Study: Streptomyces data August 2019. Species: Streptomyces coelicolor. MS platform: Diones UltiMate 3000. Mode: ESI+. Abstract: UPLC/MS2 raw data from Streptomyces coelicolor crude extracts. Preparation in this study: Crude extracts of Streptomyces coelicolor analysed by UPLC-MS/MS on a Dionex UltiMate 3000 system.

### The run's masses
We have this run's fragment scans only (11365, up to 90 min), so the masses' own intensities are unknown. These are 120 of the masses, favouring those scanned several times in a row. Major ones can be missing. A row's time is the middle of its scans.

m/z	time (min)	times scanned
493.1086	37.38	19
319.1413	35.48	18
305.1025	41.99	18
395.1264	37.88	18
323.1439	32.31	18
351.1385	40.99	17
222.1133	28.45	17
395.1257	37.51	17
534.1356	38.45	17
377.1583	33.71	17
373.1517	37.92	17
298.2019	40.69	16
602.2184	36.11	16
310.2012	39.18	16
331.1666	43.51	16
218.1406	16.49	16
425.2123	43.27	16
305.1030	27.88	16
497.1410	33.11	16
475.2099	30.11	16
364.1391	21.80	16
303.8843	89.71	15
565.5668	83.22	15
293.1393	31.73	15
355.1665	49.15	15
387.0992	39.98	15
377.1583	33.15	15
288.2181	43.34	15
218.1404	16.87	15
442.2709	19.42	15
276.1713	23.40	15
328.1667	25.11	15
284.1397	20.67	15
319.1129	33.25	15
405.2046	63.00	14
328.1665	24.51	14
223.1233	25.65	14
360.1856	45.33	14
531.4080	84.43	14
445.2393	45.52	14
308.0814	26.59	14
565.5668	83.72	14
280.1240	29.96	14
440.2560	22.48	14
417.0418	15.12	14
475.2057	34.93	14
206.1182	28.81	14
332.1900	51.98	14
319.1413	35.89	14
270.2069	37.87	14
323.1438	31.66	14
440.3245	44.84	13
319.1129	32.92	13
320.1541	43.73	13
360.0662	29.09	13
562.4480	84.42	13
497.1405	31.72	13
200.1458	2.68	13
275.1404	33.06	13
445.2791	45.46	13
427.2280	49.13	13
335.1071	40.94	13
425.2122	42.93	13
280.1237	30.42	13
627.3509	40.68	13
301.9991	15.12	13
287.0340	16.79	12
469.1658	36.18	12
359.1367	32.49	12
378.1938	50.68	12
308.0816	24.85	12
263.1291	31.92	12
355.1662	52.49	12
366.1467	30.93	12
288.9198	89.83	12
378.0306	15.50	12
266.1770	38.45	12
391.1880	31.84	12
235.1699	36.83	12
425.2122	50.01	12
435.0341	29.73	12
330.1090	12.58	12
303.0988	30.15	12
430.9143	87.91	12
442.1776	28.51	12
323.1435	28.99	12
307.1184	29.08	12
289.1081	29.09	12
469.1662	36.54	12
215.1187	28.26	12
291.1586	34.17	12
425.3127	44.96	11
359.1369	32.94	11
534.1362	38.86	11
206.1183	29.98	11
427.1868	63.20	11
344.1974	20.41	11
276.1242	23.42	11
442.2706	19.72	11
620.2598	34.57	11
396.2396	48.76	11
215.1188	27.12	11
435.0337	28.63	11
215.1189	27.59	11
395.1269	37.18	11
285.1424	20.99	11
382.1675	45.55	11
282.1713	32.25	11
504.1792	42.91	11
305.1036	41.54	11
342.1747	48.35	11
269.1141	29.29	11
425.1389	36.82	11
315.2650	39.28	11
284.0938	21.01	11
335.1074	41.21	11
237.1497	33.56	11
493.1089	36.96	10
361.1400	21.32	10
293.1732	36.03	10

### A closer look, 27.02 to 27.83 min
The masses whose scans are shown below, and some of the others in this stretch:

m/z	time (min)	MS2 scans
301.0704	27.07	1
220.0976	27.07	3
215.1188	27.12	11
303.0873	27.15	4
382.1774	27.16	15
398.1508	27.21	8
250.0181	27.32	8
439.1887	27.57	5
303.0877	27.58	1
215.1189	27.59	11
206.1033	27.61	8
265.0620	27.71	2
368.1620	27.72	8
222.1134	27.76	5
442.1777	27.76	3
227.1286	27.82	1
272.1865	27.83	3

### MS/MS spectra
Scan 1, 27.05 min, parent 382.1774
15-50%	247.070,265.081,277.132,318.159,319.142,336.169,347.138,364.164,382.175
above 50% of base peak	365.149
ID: Likely formula C21H23N3O4 ([M+H]+, ion C21H24N3O4+). (p = 0.84).
Annotated peaks:
  382.175: C21H24N3O4+ precursor
  365.149: C21H21N2O4+ (NH3 lost)
  364.164: C21H22N3O3+ (H2O lost)
  347.138: C21H19N2O3+ (H2O + NH3 lost)
  336.169: C20H22N3O2+ (CH2O2 lost)
  319.142: C20H19N2O2+ (CH5NO2 lost)
  318.159: C20H20N3O+ (CH2O2 + H2O lost)
  277.132: C18H17N2O+ (C3H7NO3 lost)
  247.070: C12H11N2O4+ (C9H13N lost)

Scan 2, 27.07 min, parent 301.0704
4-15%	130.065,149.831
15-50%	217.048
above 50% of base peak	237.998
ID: Composition C16H13O6+; not identified further. This scan alone may not settle the call. Some main peaks are unassigned, so the spectrum may be mixed.

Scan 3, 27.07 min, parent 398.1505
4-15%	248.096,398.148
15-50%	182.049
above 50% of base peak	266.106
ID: [M+H]+ of C16H23N5O5S, probably 2-Methylthioribosyl-trans-zeatin, CSc1nc(NCC=C(C)CO)c2ncn(C3OC(CO)C(O)C3O)c2n1. (p = 0.71).
Annotated peaks:
  398.148: C16H24N5O5S+ precursor
  266.106: C11H16N5OS+ (C5H8O4 lost)
Candidates for C16H23N5O5S [M+H]+, with the chance of each:
  2-Methylthioribosyl-trans-zeatin, CSc1nc(NCC=C(C)CO)c2ncn(C3OC(CO)C(O)C3O)c2n1 71%
  none of these 29%

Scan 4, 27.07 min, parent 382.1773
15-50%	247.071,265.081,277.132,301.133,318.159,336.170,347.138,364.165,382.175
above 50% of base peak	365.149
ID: Likely formula C21H23N3O4 ([M+H]+, ion C21H24N3O4+). (p = 0.84).
Annotated peaks:
  382.175: C21H24N3O4+ precursor
  365.149: C21H21N2O4+ (NH3 lost)
  364.165: C21H22N3O3+ (H2O lost)
  347.138: C21H19N2O3+ (H2O + NH3 lost)
  336.170: C20H22N3O2+ (CH2O2 lost)
  318.159: C20H20N3O+ (CH2O2 + H2O lost)
  301.133: C20H17N2O+
  277.132: C18H17N2O+ (C3H7NO3 lost)
  247.071: C12H11N2O4+ (C9H13N lost)

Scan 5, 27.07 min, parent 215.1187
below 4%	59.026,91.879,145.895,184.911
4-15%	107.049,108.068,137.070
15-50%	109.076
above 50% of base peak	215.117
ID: Likely formula C13H14N2O ([M+H]+, ion C13H15N2O+). (p = 0.84).
Annotated peaks:
  215.117: C13H15N2O+ precursor
  137.070: C7H9N2O+ (C6H6 lost)
  109.076: C6H9N2+ (C7H6O lost)
  107.049: C7H7O+ (C6H8N2 lost)
Candidates for C13H14N2O [M+H]+, with the chance of each:
  2-(2-amino-4-pyridinyl)-1-phenylethanol, Nc1cc(CC(O)c2ccccc2)ccn1 5%
  (3,4-diaminophenyl)-phenylmethanol, Nc1ccc(C(O)c2ccccc2)cc1N 5%
  2-[(4-aminoanilino)methyl]phenol, Nc1ccc(NCc2ccccc2O)cc1 4%
  none of these 86%

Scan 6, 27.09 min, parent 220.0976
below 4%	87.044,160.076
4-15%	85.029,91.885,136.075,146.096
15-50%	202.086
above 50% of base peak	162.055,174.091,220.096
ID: Composition C12H14NO3+; not identified further. (p = 1.00).
Annotated peaks:
  220.096: C12H14NO3+ precursor
  202.086: C12H12NO2+ (H2O lost)
  174.091: C11H12NO+ (CH2O2 lost)
  162.055: C9H8NO2+ (C3H6O lost)
  160.076: C10H10NO+ (C2H4O2 lost)
  146.096: C10H12N+ (C2H2O3 lost)
  136.075: C8H10NO+ (C4H4O2 lost)
  87.044: C4H7O2+ (C8H7NO lost)
  85.029: C4H5O2+ (C8H9NO lost)

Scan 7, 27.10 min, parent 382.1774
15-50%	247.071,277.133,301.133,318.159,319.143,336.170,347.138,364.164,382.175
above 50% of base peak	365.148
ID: Likely formula C21H23N3O4 ([M+H]+, ion C21H24N3O4+). (p = 0.84).
Annotated peaks:
  382.175: C21H24N3O4+ precursor
  365.148: C21H21N2O4+ (NH3 lost)
  364.164: C21H22N3O3+ (H2O lost)
  347.138: C21H19N2O3+ (H2O + NH3 lost)
  336.170: C20H22N3O2+ (CH2O2 lost)
  319.143: C20H19N2O2+ (CH5NO2 lost)
  318.159: C20H20N3O+ (CH2O2 + H2O lost)
  301.133: C20H17N2O+
  277.133: C18H17N2O+ (C3H7NO3 lost)
  247.071: C12H11N2O4+ (C9H13N lost)

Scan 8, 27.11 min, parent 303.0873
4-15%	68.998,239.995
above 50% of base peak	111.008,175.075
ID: Ion formula probably C16H15O6+. (p = 0.64).
Annotated peaks:
  175.075: C11H11O2+ (C5H4O4 lost)
  111.008: C5H3O3+ (C11H12O3 lost)
  68.998: C3HO2+

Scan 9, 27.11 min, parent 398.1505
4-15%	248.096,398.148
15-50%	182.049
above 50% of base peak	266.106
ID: [M+H]+ of C16H23N5O5S, probably 2-Methylthioribosyl-trans-zeatin, CSc1nc(NCC=C(C)CO)c2ncn(C3OC(CO)C(O)C3O)c2n1. (p = 0.71).
Annotated peaks:
  398.148: C16H24N5O5S+ precursor
  266.106: C11H16N5OS+ (C5H8O4 lost)
Candidates for C16H23N5O5S [M+H]+, with the chance of each:
  2-Methylthioribosyl-trans-zeatin, CSc1nc(NCC=C(C)CO)c2ncn(C3OC(CO)C(O)C3O)c2n1 71%
  none of these 29%

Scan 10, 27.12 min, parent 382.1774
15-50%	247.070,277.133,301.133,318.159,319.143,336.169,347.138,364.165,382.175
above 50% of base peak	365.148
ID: Likely formula C21H23N3O4 ([M+H]+, ion C21H24N3O4+). (p = 0.84).
Annotated peaks:
  382.175: C21H24N3O4+ precursor
  365.148: C21H21N2O4+ (NH3 lost)
  364.165: C21H22N3O3+ (H2O lost)
  347.138: C21H19N2O3+ (H2O + NH3 lost)
  336.169: C20H22N3O2+ (CH2O2 lost)
  319.143: C20H19N2O2+ (CH5NO2 lost)
  318.159: C20H20N3O+ (CH2O2 + H2O lost)
  301.133: C20H17N2O+
  277.133: C18H17N2O+ (C3H7NO3 lost)
  247.070: C12H11N2O4+ (C9H13N lost)

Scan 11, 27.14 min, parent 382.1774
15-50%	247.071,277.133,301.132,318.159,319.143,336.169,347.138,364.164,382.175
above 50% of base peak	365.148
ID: Likely formula C21H23N3O4 ([M+H]+, ion C21H24N3O4+). (p = 0.84).
Annotated peaks:
  382.175: C21H24N3O4+ precursor
  365.148: C21H21N2O4+ (NH3 lost)
  364.164: C21H22N3O3+ (H2O lost)
  347.138: C21H19N2O3+ (H2O + NH3 lost)
  336.169: C20H22N3O2+ (CH2O2 lost)
  319.143: C20H19N2O2+ (CH5NO2 lost)
  318.159: C20H20N3O+ (CH2O2 + H2O lost)
  301.132: C20H17N2O+
  277.133: C18H17N2O+ (C3H7NO3 lost)
  247.071: C12H11N2O4+ (C9H13N lost)

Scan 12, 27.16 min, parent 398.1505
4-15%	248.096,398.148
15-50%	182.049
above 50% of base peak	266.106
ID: [M+H]+ of C16H23N5O5S, probably 2-Methylthioribosyl-trans-zeatin, CSc1nc(NCC=C(C)CO)c2ncn(C3OC(CO)C(O)C3O)c2n1. (p = 0.71).
Annotated peaks:
  398.148: C16H24N5O5S+ precursor
  266.106: C11H16N5OS+ (C5H8O4 lost)
Candidates for C16H23N5O5S [M+H]+, with the chance of each:
  2-Methylthioribosyl-trans-zeatin, CSc1nc(NCC=C(C)CO)c2ncn(C3OC(CO)C(O)C3O)c2n1 71%
  none of these 29%

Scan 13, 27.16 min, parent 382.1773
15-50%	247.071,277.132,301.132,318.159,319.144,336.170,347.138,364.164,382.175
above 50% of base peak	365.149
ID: Likely formula C21H23N3O4 ([M+H]+, ion C21H24N3O4+). (p = 0.84).
Annotated peaks:
  382.175: C21H24N3O4+ precursor
  365.149: C21H21N2O4+ (NH3 lost)
  364.164: C21H22N3O3+ (H2O lost)
  347.138: C21H19N2O3+ (H2O + NH3 lost)
  336.170: C20H22N3O2+ (CH2O2 lost)
  319.144: C20H19N2O2+ (CH5NO2 lost)
  318.159: C20H20N3O+ (CH2O2 + H2O lost)
  301.132: C20H17N2O+
  277.132: C18H17N2O+ (C3H7NO3 lost)
  247.071: C12H11N2O4+ (C9H13N lost)

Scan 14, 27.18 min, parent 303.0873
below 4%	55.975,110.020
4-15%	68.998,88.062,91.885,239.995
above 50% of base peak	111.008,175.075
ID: Ion formula probably C16H15O6+. (p = 0.64).
Annotated peaks:
  175.075: C11H11O2+ (C5H4O4 lost)
  111.008: C5H3O3+ (C11H12O3 lost)
  68.998: C3HO2+

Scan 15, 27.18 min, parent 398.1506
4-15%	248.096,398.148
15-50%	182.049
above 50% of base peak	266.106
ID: [M+H]+ of C16H23N5O5S, probably 2-Methylthioribosyl-trans-zeatin, CSc1nc(NCC=C(C)CO)c2ncn(C3OC(CO)C(O)C3O)c2n1. (p = 0.71).
Annotated peaks:
  398.148: C16H24N5O5S+ precursor
  266.106: C11H16N5OS+ (C5H8O4 lost)
Candidates for C16H23N5O5S [M+H]+, with the chance of each:
  2-Methylthioribosyl-trans-zeatin, CSc1nc(NCC=C(C)CO)c2ncn(C3OC(CO)C(O)C3O)c2n1 71%
  none of these 29%

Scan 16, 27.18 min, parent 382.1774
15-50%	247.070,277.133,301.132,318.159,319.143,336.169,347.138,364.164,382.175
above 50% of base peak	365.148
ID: Likely formula C21H23N3O4 ([M+H]+, ion C21H24N3O4+). (p = 0.84).
Annotated peaks:
  382.175: C21H24N3O4+ precursor
  365.148: C21H21N2O4+ (NH3 lost)
  364.164: C21H22N3O3+ (H2O lost)
  347.138: C21H19N2O3+ (H2O + NH3 lost)
  336.169: C20H22N3O2+ (CH2O2 lost)
  319.143: C20H19N2O2+ (CH5NO2 lost)
  318.159: C20H20N3O+ (CH2O2 + H2O lost)
  301.132: C20H17N2O+
  277.133: C18H17N2O+ (C3H7NO3 lost)
  247.070: C12H11N2O4+ (C9H13N lost)

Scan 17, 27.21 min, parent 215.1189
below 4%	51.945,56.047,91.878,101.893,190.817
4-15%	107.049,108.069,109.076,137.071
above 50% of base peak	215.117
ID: Likely formula C13H14N2O ([M+H]+, ion C13H15N2O+). (p = 0.83).
Annotated peaks:
  215.117: C13H15N2O+ precursor
  137.071: C7H9N2O+ (C6H6 lost)
  109.076: C6H9N2+ (C7H6O lost)
  107.049: C7H7O+ (C6H8N2 lost)
Candidates for C13H14N2O [M+H]+, with the chance of each:
  2-(2-amino-4-pyridinyl)-1-phenylethanol, Nc1cc(CC(O)c2ccccc2)ccn1 5%
  (3,4-diaminophenyl)-phenylmethanol, Nc1ccc(C(O)c2ccccc2)cc1N 5%
  2-[(4-aminoanilino)methyl]phenol, Nc1ccc(NCc2ccccc2O)cc1 4%
  none of these 86%

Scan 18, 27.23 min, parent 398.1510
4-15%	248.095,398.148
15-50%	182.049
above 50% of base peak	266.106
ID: [M+H]+ of C16H23N5O5S, probably 2-Methylthioribosyl-trans-zeatin, CSc1nc(NCC=C(C)CO)c2ncn(C3OC(CO)C(O)C3O)c2n1. (p = 0.71).
Annotated peaks:
  398.148: C16H24N5O5S+ precursor
  266.106: C11H16N5OS+ (C5H8O4 lost)
Candidates for C16H23N5O5S [M+H]+, with the chance of each:
  2-Methylthioribosyl-trans-zeatin, CSc1nc(NCC=C(C)CO)c2ncn(C3OC(CO)C(O)C3O)c2n1 71%
  none of these 29%

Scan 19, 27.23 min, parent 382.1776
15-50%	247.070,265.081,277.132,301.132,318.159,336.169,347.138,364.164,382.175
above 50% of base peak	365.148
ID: Likely formula C21H23N3O4 ([M+H]+, ion C21H24N3O4+). (p = 0.83).
Annotated peaks:
  382.175: C21H24N3O4+ precursor
  365.148: C21H21N2O4+ (NH3 lost)
  364.164: C21H22N3O3+ (H2O lost)
  347.138: C21H19N2O3+ (H2O + NH3 lost)
  336.169: C20H22N3O2+ (CH2O2 lost)
  318.159: C20H20N3O+ (CH2O2 + H2O lost)
  301.132: C20H17N2O+
  277.132: C18H17N2O+ (C3H7NO3 lost)
  247.070: C12H11N2O4+ (C9H13N lost)

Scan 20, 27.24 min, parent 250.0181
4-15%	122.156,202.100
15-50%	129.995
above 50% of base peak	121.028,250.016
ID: Likely formula C11H7NO4S ([M+H]+, ion C11H8NO4S+). (p = 0.72).
Annotated peaks:
  250.016: C11H8NO4S+ precursor
  129.995: C4H4NO2S+ (C7H4O2 lost)
  121.028: C7H5O2+ (C4H3NO2S lost)
Candidates for C11H7NO4S [M+H]+, with the chance of each:
  4-[(4-oxo-1,3-thiazin-2-yl)oxy]benzoic acid, O=C(O)c1ccc(Oc2nc(=O)ccs2)cc1 10%
  none of these 90%

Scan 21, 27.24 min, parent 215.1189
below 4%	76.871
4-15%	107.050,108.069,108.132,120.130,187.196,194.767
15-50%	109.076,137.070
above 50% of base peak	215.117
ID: Likely formula C13H14N2O ([M+H]+, ion C13H15N2O+). (p = 0.81).
Annotated peaks:
  215.117: C13H15N2O+ precursor
  137.070: C7H9N2O+ (C6H6 lost)
  109.076: C6H9N2+ (C7H6O lost)
  107.050: C7H7O+ (C6H8N2 lost)
Candidates for C13H14N2O [M+H]+, with the chance of each:
  2-(2-amino-4-pyridinyl)-1-phenylethanol, Nc1cc(CC(O)c2ccccc2)ccn1 5%
  (3,4-diaminophenyl)-phenylmethanol, Nc1ccc(C(O)c2ccccc2)cc1N 5%
  2-[(4-aminoanilino)methyl]phenol, Nc1ccc(NCc2ccccc2O)cc1 4%
  none of these 86%

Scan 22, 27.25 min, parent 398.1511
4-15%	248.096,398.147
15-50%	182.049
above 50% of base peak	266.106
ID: [M+H]+ of C16H23N5O5S, probably 2-Methylthioribosyl-trans-zeatin, CSc1nc(NCC=C(C)CO)c2ncn(C3OC(CO)C(O)C3O)c2n1. (p = 0.71).
Annotated peaks:
  398.147: C16H24N5O5S+ precursor
  266.106: C11H16N5OS+ (C5H8O4 lost)
Candidates for C16H23N5O5S [M+H]+, with the chance of each:
  2-Methylthioribosyl-trans-zeatin, CSc1nc(NCC=C(C)CO)c2ncn(C3OC(CO)C(O)C3O)c2n1 71%
  none of these 29%

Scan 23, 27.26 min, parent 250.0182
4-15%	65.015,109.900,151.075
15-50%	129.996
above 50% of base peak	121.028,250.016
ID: Likely formula C11H7NO4S ([M+H]+, ion C11H8NO4S+). This scan alone may not settle the call. (p = 0.80).
Annotated peaks:
  250.016: C11H8NO4S+ precursor
  129.996: C4H4NO2S+ (C7H4O2 lost)
  121.028: C7H5O2+ (C4H3NO2S lost)

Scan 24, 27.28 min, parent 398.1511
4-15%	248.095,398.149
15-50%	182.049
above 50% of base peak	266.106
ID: [M+H]+ of C16H23N5O5S, probably 2-Methylthioribosyl-trans-zeatin, CSc1nc(NCC=C(C)CO)c2ncn(C3OC(CO)C(O)C3O)c2n1. (p = 0.71).
Annotated peaks:
  398.149: C16H24N5O5S+ precursor
  266.106: C11H16N5OS+ (C5H8O4 lost)
Candidates for C16H23N5O5S [M+H]+, with the chance of each:
  2-Methylthioribosyl-trans-zeatin, CSc1nc(NCC=C(C)CO)c2ncn(C3OC(CO)C(O)C3O)c2n1 71%
  none of these 29%

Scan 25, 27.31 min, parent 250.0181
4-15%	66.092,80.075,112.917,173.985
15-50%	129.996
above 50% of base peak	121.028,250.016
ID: Likely formula C11H7NO4S ([M+H]+, ion C11H8NO4S+). (p = 0.99).
Annotated peaks:
  250.016: C11H8NO4S+ precursor
  173.985: C5H4NO4S+ (C6H4 lost)
  129.996: C4H4NO2S+ (C7H4O2 lost)
  121.028: C7H5O2+ (C4H3NO2S lost)
Candidates for C11H7NO4S [M+H]+, with the chance of each:
  O=C(O)c1csc(C(=O)c2ccc(O)cc2)n1 (in silico) 8%
  O=C(O)c1csc(C(=O)c2ccccc2O)n1 (in silico) 4%
  none of these 88%

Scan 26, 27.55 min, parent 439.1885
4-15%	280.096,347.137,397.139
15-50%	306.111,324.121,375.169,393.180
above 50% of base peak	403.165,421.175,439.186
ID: Ion formula probably C24H27N2O6+. (p = 0.57).
Annotated peaks:
  439.186: C24H27N2O6+ precursor
  421.175: C24H25N2O5+ (H2O lost)
  403.165: C24H23N2O4+ (2 H2O lost)
  397.139: C21H21N2O6+ (C3H6 lost)
  393.180: C23H25N2O4+ (CH2O2 lost)
  375.169: C23H23N2O3+ (CH2O2 + H2O lost)
  347.137: C21H19N2O3+ (C3H8O3 lost)
  324.121: C19H18NO4+ (C5H9NO2 lost)
  306.111: C19H16NO3+ (C5H11NO3 lost)
  280.096: C17H14NO3+ (C7H13NO3 lost)

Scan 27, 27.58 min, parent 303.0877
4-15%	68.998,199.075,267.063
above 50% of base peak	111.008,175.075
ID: Likely formula C16H14O6 ([M+H]+, ion C16H15O6+). (p = 0.97).
Annotated peaks:
  267.063: C16H11O4+ (2 H2O lost)
  199.075: C13H11O2+ (C3H4O4 lost)
  175.075: C11H11O2+ (C5H4O4 lost)
  111.008: C5H3O3+ (C11H12O3 lost)
  68.998: C3HO2+
Candidates for C16H14O6 [M+H]+, with the chance of each:
  CC1(O)CC(=O)c2c(Cc3cc(O)cc(=O)o3)cccc2O1 16%
  EM18, CC1(O)CC(=O)c2c(O)cccc2C1c1cc(=O)cc(O)o1 14%
  Mutactin, Cc1cc(O)c2c(c1-c1cc(=O)cc(O)o1)CC(O)CC2=O 5%
  Cc1cccc2c1C(=O)CC(O)(Cc1cc(=O)cc(O)o1)O2 (in silico) 3%
  none of these 62%

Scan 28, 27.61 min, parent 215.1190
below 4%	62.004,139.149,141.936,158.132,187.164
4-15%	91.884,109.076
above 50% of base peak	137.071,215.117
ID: Likely formula C13H14N2O ([M+H]+, ion C13H15N2O+). (p = 0.83).
Annotated peaks:
  215.117: C13H15N2O+ precursor
  137.071: C7H9N2O+ (C6H6 lost)
  109.076: C6H9N2+ (C7H6O lost)
Candidates for C13H14N2O [M+H]+, with the chance of each:
  Butrepyrazinone, Cc1nc(Cc2ccccc2)c(=O)[nH]c1C 16%
  2-amino-3-benzyl-6-methyl-1H-pyridin-4-one, Cc1cc(=O)c(Cc2ccccc2)c(N)[nH]1 5%
  none of these 79%

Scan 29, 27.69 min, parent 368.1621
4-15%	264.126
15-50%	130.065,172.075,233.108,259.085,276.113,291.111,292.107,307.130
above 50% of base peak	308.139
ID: Likely formula C20H21N3O4 ([M+H]+, ion C20H22N3O4+). (p = 0.91).
Annotated peaks:
  308.139: C18H18N3O2+ (C2H4O2 lost)
  292.107: C17H14N3O2+ (C3H8O2 lost)
  291.111: C18H15N2O2+ (C2H7NO2 lost)
  276.113: C17H14N3O+ (C3H8O3 lost)
  259.085: C17H11N2O+
  233.108: C16H13N2+ (C4H9NO4 lost)
  172.075: C11H10NO+ (C9H12N2O3 lost)
  130.065: C9H8N+

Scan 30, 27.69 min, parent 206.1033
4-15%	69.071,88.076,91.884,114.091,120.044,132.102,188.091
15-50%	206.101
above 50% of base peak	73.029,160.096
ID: Likely formula C8H15NO5 ([M+H]+, ion C8H16NO5+). (p = 0.87). Likely class: Carboxylic acids and derivatives.
Annotated peaks:
  206.101: C8H16NO5+ precursor
  188.091: C8H14NO4+ (H2O lost)
  160.096: C7H14NO3+ (CH2O2 lost)
  132.102: C6H14NO2+ (C2H2O3 lost)
  120.044: C7H6NO+
  114.091: C6H12NO+ (C2H4O4 lost)
  88.076: C4H10NO+ (C4H6O4 lost)
  73.029: C3H5O2+ (C5H11NO3 lost)
  69.071: C5H9+ (C3H7NO5 lost)
Candidates for C8H15NO5 [M+H]+, with the chance of each:
  O=COCCN(CCO)CCOC=O (in silico) 12%
  none of these 88%

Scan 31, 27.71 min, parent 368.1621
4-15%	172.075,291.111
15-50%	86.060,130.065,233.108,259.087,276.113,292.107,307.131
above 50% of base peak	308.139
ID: Likely formula C20H21N3O4 ([M+H]+, ion C20H22N3O4+). (p = 0.91).
Annotated peaks:
  308.139: C18H18N3O2+ (C2H4O2 lost)
  292.107: C17H14N3O2+ (C3H8O2 lost)
  291.111: C18H15N2O2+ (C2H7NO2 lost)
  276.113: C17H14N3O+ (C3H8O3 lost)
  259.087: C17H11N2O+
  233.108: C16H13N2+ (C4H9NO4 lost)
  172.075: C11H10NO+ (C9H12N2O3 lost)
  130.065: C9H8N+
  86.060: C4H8NO+

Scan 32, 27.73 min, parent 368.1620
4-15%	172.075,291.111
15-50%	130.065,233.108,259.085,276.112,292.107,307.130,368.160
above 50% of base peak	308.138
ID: Likely formula C20H21N3O4 ([M+H]+, ion C20H22N3O4+). (p = 0.92).
Annotated peaks:
  368.160: C20H22N3O4+ precursor
  308.138: C18H18N3O2+ (C2H4O2 lost)
  292.107: C17H14N3O2+ (C3H8O2 lost)
  291.111: C18H15N2O2+ (C2H7NO2 lost)
  276.112: C17H14N3O+ (C3H8O3 lost)
  259.085: C17H11N2O+
  233.108: C16H13N2+ (C4H9NO4 lost)
  172.075: C11H10NO+ (C9H12N2O3 lost)
  130.065: C9H8N+

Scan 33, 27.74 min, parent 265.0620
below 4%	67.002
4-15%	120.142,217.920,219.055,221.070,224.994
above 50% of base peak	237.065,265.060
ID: Likely formula C15H8N2O3 ([M+H]+, ion C15H9N2O3+). (p = 0.98). Likely class: Indolonaphthyridine alkaloids.
Annotated peaks:
  265.060: C15H9N2O3+ precursor
  237.065: C14H9N2O2+ (CO lost)
  221.070: C14H9N2O+ (CO2 lost)
Candidates for C15H8N2O3 [M+H]+, with the chance of each:
  O=C(O)c1cc2c3ccccc3n3c(=O)ccc(n1)c23 43%
  O=C1C(O)=Cc2ccnc3c2c1nc1ccc(O)cc13 14%
  none of these 43%

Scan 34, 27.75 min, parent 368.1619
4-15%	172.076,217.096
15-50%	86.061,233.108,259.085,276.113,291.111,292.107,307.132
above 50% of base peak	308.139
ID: Likely formula C20H21N3O4 ([M+H]+, ion C20H22N3O4+). (p = 0.91).
Annotated peaks:
  308.139: C18H18N3O2+ (C2H4O2 lost)
  292.107: C17H14N3O2+ (C3H8O2 lost)
  291.111: C18H15N2O2+ (C2H7NO2 lost)
  276.113: C17H14N3O+ (C3H8O3 lost)
  259.085: C17H11N2O+
  233.108: C16H13N2+ (C4H9NO4 lost)
  217.096: C12H13N2O2+ (C8H9NO2 lost)
  172.076: C11H10NO+ (C9H12N2O3 lost)
  86.061: C4H8NO+

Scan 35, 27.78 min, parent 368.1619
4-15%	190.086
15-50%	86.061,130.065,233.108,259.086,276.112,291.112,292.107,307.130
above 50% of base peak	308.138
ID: Likely formula C20H21N3O4 ([M+H]+, ion C20H22N3O4+). (p = 0.91).
Annotated peaks:
  308.138: C18H18N3O2+ (C2H4O2 lost)
  292.107: C17H14N3O2+ (C3H8O2 lost)
  291.112: C18H15N2O2+ (C2H7NO2 lost)
  276.112: C17H14N3O+ (C3H8O3 lost)
  259.086: C17H11N2O+
  233.108: C16H13N2+ (C4H9NO4 lost)
  190.086: C11H12NO2+ (C9H10N2O2 lost)
  130.065: C9H8N+
  86.061: C4H8NO+

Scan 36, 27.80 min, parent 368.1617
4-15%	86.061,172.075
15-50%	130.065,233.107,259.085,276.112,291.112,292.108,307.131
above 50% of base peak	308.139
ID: Likely formula C20H21N3O4 ([M+H]+, ion C20H22N3O4+). (p = 0.92).
Annotated peaks:
  308.139: C18H18N3O2+ (C2H4O2 lost)
  292.108: C17H14N3O2+ (C3H8O2 lost)
  291.112: C18H15N2O2+ (C2H7NO2 lost)
  276.112: C17H14N3O+ (C3H8O3 lost)
  259.085: C17H11N2O+
  233.107: C16H13N2+ (C4H9NO4 lost)
  172.075: C11H10NO+ (C9H12N2O3 lost)
  130.065: C9H8N+
  86.061: C4H8NO+

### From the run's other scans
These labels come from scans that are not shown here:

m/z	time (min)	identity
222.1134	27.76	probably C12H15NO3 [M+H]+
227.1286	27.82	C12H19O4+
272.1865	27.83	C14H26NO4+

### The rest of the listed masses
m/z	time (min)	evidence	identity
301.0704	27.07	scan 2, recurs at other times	probably C16H13O6+ (the spectrum may be mixed) (perhaps background, or a peak's tail)
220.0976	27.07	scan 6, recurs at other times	C12H14NO3+ (perhaps background, or a peak's tail)
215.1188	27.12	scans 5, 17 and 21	probably C13H14N2O [M+H]+
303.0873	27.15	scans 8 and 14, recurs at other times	tentatively C16H15O6+ (perhaps background, or a peak's tail)
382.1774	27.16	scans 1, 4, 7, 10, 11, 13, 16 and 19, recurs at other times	probably C21H23N3O4 [M+H]+ (perhaps background, or a peak's tail)
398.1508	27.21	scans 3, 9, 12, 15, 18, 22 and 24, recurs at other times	likely 2-Methylthioribosyl-trans-zeatin, C16H23N5O5S [M+H]+ (perhaps background, or a peak's tail)
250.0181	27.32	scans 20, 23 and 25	probably C11H7NO4S [M+H]+
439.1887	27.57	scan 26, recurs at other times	tentatively C24H27N2O6+ (perhaps background, or a peak's tail)
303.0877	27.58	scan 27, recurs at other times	probably C16H14O6 [M+H]+ (perhaps background, or a peak's tail)
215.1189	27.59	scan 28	probably C13H14N2O [M+H]+
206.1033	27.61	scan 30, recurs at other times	probably C8H15NO5 [M+H]+ (perhaps background, or a peak's tail)
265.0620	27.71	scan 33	probably C15H8N2O3 [M+H]+
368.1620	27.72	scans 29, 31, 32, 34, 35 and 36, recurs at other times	probably C20H21N3O4 [M+H]+ (perhaps background, or a peak's tail)
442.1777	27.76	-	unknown